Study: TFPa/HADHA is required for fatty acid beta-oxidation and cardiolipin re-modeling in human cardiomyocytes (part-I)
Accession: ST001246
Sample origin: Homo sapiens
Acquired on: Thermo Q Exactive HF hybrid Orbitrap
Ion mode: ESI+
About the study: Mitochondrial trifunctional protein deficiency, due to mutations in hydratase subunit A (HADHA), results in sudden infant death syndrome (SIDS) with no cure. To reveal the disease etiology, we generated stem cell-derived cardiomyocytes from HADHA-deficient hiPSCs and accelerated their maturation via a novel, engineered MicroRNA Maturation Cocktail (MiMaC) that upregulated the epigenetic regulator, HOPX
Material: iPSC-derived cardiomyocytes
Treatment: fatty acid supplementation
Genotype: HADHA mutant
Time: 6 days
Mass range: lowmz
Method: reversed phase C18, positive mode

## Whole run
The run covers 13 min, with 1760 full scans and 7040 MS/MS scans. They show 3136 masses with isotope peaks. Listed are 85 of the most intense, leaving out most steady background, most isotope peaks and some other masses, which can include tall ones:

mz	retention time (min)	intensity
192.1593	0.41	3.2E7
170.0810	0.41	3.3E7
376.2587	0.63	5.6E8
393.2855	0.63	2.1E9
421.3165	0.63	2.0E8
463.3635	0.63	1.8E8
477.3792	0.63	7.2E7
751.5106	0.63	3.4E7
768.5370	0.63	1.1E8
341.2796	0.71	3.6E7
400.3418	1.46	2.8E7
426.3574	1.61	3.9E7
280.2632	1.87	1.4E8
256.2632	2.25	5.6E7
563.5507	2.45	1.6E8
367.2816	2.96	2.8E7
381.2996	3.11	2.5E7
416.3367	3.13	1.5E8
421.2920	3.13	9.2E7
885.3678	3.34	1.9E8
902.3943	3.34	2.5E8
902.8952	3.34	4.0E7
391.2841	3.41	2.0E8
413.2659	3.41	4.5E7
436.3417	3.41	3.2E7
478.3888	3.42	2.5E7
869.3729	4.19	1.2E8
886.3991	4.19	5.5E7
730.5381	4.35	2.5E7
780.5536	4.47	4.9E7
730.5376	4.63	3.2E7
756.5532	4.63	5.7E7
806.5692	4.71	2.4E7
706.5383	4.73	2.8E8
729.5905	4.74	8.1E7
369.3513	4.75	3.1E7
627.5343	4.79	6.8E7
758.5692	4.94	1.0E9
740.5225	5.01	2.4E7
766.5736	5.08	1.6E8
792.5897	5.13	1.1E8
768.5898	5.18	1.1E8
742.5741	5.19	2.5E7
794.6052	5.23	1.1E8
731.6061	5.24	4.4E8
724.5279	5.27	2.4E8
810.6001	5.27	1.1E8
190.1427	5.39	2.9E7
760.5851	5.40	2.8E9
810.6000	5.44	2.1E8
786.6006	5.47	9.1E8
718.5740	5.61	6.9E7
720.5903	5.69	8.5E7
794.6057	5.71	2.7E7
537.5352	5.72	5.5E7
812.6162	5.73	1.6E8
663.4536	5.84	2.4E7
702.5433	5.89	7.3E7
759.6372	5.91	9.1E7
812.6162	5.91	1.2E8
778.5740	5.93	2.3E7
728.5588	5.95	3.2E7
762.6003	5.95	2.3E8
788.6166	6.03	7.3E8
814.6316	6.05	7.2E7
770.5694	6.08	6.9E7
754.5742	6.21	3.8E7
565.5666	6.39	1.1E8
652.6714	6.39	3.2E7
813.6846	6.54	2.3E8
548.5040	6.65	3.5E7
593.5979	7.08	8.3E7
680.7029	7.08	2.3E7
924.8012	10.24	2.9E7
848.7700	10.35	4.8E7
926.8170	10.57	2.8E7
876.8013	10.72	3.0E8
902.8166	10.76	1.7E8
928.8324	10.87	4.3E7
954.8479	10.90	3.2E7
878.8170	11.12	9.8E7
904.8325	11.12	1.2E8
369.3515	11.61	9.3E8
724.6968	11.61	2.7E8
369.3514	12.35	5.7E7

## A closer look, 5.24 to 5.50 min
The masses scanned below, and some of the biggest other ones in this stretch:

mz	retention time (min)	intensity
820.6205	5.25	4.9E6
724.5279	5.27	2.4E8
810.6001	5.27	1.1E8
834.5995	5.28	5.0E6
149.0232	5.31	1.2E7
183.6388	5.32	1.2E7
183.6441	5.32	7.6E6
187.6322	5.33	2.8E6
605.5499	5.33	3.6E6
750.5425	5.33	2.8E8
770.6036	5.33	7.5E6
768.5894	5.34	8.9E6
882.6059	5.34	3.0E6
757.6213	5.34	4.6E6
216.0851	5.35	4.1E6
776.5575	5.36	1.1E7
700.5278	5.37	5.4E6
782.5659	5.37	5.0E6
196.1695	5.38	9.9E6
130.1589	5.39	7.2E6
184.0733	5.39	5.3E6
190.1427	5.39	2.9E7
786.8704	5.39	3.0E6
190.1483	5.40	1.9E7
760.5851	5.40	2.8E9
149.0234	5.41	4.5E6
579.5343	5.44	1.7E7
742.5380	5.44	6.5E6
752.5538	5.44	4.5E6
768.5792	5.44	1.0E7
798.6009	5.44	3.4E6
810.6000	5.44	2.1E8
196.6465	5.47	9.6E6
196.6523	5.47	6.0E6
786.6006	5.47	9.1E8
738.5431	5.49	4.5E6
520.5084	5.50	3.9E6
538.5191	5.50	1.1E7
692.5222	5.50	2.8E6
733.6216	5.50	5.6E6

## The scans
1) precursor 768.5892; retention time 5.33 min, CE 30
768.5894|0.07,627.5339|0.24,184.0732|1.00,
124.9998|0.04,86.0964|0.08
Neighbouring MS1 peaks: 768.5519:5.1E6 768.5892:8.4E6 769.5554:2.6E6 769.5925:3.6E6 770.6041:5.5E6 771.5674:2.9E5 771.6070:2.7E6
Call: [M+H]+ of PC O-36:4, C44H82NO7P (rule-based lipid annotation).
Fragment ions: 768.5894 precursor; 627.5339 C41H71O4+; 184.0732 C5H15NO4P+; 124.9998 C2H6O4P+; 86.0964 C5H12N+

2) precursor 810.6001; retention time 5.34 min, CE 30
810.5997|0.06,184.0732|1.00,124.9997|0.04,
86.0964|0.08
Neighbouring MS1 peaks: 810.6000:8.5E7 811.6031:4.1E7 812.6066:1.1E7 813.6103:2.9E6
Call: Ion C46H85NO8P+, likely [M+H]+ of C46H84NO8P; structure open. Class: Glycerophospholipids.
Fragment ions: 810.5997 precursor; 184.0732 C5H15NO4P+; 124.9997 C2H6O4P+; 86.0964 C5H12N+

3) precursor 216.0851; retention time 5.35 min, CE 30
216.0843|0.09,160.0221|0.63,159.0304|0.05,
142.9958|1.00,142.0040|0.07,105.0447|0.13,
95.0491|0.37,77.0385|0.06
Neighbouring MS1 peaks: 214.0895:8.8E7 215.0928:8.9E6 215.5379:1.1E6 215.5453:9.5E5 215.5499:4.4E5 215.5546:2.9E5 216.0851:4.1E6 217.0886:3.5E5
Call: Losses from the precursor: C4H8 to 160.0221. Fragments with one fitting formula: 105.0447 C6H5N2+, 95.0491 C6H7O+, 77.0385 C6H5+.

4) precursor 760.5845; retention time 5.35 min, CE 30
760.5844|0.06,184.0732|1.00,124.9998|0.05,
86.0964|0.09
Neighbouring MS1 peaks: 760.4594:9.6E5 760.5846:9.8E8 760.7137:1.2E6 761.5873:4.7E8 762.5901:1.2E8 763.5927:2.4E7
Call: Ion C42H83NO8P+, likely [M+H]+ of C42H82NO8P; structure open. Class: Glycerophospholipids.
Fragment ions: 760.5844 precursor; 184.0732 C5H15NO4P+; 124.9998 C2H6O4P+; 86.0964 C5H12N+

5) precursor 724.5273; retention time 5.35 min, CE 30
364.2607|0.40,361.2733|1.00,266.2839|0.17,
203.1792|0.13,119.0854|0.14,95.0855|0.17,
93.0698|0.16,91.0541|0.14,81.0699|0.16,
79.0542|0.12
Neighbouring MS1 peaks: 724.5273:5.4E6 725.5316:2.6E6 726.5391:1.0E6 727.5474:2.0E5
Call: Ion C41H75NO7P+, likely [M+H]+ of C41H74NO7P; structure open. Class: Glycerophospholipids.
Fragment ions: 364.2607 C18H39NO4P+; 361.2733 C23H37O3+; 266.2839 C18H36N+; 203.1792 C15H23+; 119.0854 C9H11+; 95.0855 C7H11+; 93.0698 C7H9+; 91.0541 C7H7+; 81.0699 C6H9+; 79.0542 C6H7+

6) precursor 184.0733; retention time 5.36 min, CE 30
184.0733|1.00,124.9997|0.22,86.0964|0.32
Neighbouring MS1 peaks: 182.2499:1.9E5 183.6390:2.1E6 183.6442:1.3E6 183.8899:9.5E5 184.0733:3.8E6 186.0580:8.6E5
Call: Elutes with scan 4, which has this ion among its fragments, so it may be a piece broken off in the ion source. From this scan alone: The ion is C5H15NO4P+. May be an in-source fragment.
Fragment ions: 184.0733 precursor; 124.9997 C2H6O4P+ (loss of C3H9N); 86.0964 C5H12N+ (loss of H3PO4)

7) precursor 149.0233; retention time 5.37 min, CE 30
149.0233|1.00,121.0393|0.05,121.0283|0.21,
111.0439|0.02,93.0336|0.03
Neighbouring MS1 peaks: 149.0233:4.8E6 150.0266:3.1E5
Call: The ion is C8H5O3+. May be an in-source fragment.
Fragment ions: 149.0233 precursor; 121.0283 C7H5O2+ (loss of CO); 93.0336 C6H5O+ (loss of C2O2)

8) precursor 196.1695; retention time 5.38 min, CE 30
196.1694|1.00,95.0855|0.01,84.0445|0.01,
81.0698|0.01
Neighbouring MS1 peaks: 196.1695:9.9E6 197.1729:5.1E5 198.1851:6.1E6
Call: The ion is C12H22NO+.
Fragment ions: 196.1694 precursor; 95.0855 C7H11+; 84.0445 C4H6NO+; 81.0698 C6H9+

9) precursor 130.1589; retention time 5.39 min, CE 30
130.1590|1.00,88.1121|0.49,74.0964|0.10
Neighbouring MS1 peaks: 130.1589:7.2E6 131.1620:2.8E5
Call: The ion is C8H20N+. Class: Organonitrogen compounds.
Fragment ions: 130.1590 precursor; 88.1121 C5H14N+ (loss of C3H6); 74.0964 C4H12N+ (loss of C4H8)

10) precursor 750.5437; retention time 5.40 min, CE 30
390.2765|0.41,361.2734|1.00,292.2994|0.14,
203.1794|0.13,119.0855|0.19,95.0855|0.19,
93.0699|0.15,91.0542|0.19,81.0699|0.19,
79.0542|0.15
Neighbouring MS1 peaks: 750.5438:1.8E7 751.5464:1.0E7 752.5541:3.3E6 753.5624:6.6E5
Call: [M+H]+ of PE O-38:6, C43H76NO7P.
Fragment ions: 390.2765 C20H41NO4P+; 361.2734 C23H37O3+; 292.2994 C20H38N+; 203.1794 C15H23+; 119.0855 C9H11+; 95.0855 C7H11+; 93.0699 C7H9+; 91.0542 C7H7+; 81.0699 C6H9+; 79.0542 C6H7+

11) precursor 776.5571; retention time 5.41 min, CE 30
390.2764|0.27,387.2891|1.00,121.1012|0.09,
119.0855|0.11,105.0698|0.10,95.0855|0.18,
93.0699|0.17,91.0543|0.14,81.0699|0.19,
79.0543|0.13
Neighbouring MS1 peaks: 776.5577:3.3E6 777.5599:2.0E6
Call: Ion C45H79NO7P+, likely [M+H]+ of C45H78NO7P; structure open. Class: Glycerophospholipids.
Fragment ions: 390.2764 C20H41NO4P+; 387.2891 C25H39O3+; 121.1012 C9H13+; 119.0855 C9H11+; 105.0698 C8H9+; 95.0855 C7H11+; 93.0699 C7H9+; 91.0543 C7H7+; 81.0699 C6H9+; 79.0543 C6H7+

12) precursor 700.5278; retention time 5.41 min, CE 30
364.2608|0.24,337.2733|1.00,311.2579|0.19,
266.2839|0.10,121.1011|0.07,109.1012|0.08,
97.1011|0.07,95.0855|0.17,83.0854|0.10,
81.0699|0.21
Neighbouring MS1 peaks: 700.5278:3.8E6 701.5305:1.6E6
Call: Level 3: C39H74NO7P | [M+H]+ | PE O-34:3 or isomer. Only the total of carbons and double bonds is known.
Fragment ions: 364.2608 C18H39NO4P+; 337.2733 C21H37O3+; 311.2579 C19H35O3+; 266.2839 C18H36N+; 121.1011 C9H13+; 109.1012 C8H13+; 97.1011 C7H13+; 95.0855 C7H11+

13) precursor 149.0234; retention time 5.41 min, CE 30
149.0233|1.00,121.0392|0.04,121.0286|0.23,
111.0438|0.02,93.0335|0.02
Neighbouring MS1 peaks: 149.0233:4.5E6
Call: The ion is C8H5O3+. May be an in-source fragment.
Fragment ions: 149.0233 precursor; 121.0286 C7H5O2+ (loss of CO); 93.0335 C6H5O+ (loss of C2O2)

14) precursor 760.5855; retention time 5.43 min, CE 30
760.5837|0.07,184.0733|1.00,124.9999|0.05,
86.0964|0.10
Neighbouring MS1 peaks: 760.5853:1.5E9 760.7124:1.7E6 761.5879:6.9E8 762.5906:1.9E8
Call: Ion C42H83NO8P+, likely [M+H]+ of C42H82NO8P; structure open.
Fragment ions: 760.5837 precursor; 184.0733 C5H15NO4P+; 124.9999 C2H6O4P+; 86.0964 C5H12N+

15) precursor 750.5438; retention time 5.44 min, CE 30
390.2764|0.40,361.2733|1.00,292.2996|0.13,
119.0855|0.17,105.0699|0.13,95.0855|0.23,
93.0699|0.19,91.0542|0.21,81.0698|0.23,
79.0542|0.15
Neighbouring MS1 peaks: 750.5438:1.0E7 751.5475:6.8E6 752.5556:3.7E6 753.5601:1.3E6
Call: [M+H]+ of PE O-38:6, C43H76NO7P.
Fragment ions: 390.2764 C20H41NO4P+; 361.2733 C23H37O3+; 292.2996 C20H38N+; 119.0855 C9H11+; 105.0699 C8H9+; 95.0855 C7H11+; 93.0699 C7H9+; 91.0542 C7H7+; 81.0698 C6H9+; 79.0542 C6H7+

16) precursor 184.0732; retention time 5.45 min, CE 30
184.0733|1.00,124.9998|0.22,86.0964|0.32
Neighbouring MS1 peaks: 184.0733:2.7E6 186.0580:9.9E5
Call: Comes out with scan 4, which has this ion among its fragments, so it may be a piece formed before the scan. From this scan alone: The ion is C5H15NO4P+. May be an in-source fragment.
Fragment ions: 184.0733 precursor; 124.9998 C2H6O4P+ (loss of C3H9N); 86.0964 C5H12N+ (loss of H3PO4)

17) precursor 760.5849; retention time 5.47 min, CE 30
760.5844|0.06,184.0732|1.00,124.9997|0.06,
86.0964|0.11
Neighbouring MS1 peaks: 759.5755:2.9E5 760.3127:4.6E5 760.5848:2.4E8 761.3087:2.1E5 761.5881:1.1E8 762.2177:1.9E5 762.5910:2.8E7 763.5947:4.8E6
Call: Ion C42H83NO8P+, likely [M+H]+ of C42H82NO8P; structure open. Class: Glycerophospholipids.
Fragment ions: 760.5844 precursor; 184.0732 C5H15NO4P+; 124.9997 C2H6O4P+; 86.0964 C5H12N+

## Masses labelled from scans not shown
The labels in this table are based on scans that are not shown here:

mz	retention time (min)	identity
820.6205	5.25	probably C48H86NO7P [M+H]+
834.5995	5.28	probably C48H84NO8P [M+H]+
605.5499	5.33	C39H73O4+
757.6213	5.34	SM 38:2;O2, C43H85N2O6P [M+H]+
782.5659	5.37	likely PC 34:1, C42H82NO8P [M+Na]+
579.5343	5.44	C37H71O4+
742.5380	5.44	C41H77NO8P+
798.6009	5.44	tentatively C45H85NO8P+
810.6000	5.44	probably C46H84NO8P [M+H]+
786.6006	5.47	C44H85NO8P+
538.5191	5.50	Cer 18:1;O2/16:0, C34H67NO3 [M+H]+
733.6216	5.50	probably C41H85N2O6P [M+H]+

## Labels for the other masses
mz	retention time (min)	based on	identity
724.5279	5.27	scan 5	probably C41H74NO7P [M+H]+
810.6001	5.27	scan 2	probably C46H84NO8P [M+H]+
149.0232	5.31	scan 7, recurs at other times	C8H5O3+ (perhaps background, or a peak's tail)
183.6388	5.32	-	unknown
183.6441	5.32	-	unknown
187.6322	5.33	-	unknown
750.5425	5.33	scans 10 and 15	PE O-38:6, C43H76NO7P [M+H]+
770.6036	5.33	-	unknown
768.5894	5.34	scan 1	PC O-36:4, C44H82NO7P [M+H]+
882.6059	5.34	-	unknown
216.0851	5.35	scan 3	unknown
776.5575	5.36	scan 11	probably C45H78NO7P [M+H]+
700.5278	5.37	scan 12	tentatively PE O-34:3 or an isomer, C39H74NO7P [M+H]+
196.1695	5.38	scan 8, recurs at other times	C12H22NO+ (perhaps background, or a peak's tail)
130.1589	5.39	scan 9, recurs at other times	C8H20N+ (perhaps background, or a peak's tail)
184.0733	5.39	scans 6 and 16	C5H15NO4P+
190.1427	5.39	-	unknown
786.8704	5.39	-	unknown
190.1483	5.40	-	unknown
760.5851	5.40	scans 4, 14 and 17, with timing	probably [M+H]+ of the molecule that gives 782.5659 (likely PC 34:1)
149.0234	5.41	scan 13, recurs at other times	C8H5O3+ (perhaps background, or a peak's tail)
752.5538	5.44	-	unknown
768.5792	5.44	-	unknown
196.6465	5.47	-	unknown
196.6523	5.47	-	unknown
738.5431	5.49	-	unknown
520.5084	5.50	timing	probably [M+H-H2O]+ of the molecule that gives 538.5191 (Cer 18:1;O2/16:0)
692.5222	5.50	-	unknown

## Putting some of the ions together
- At 5.37 min, 2 masses probably come from one molecule, likely PC 34:1 (C42H82NO8P): 782.5659 [M+Na]+ and 760.5851 [M+H]+.
- At 5.50 min, 2 masses probably come from one molecule, Cer 18:1;O2/16:0 (C34H67NO3): 538.5191 [M+H]+ and 520.5084 [M+H-H2O]+.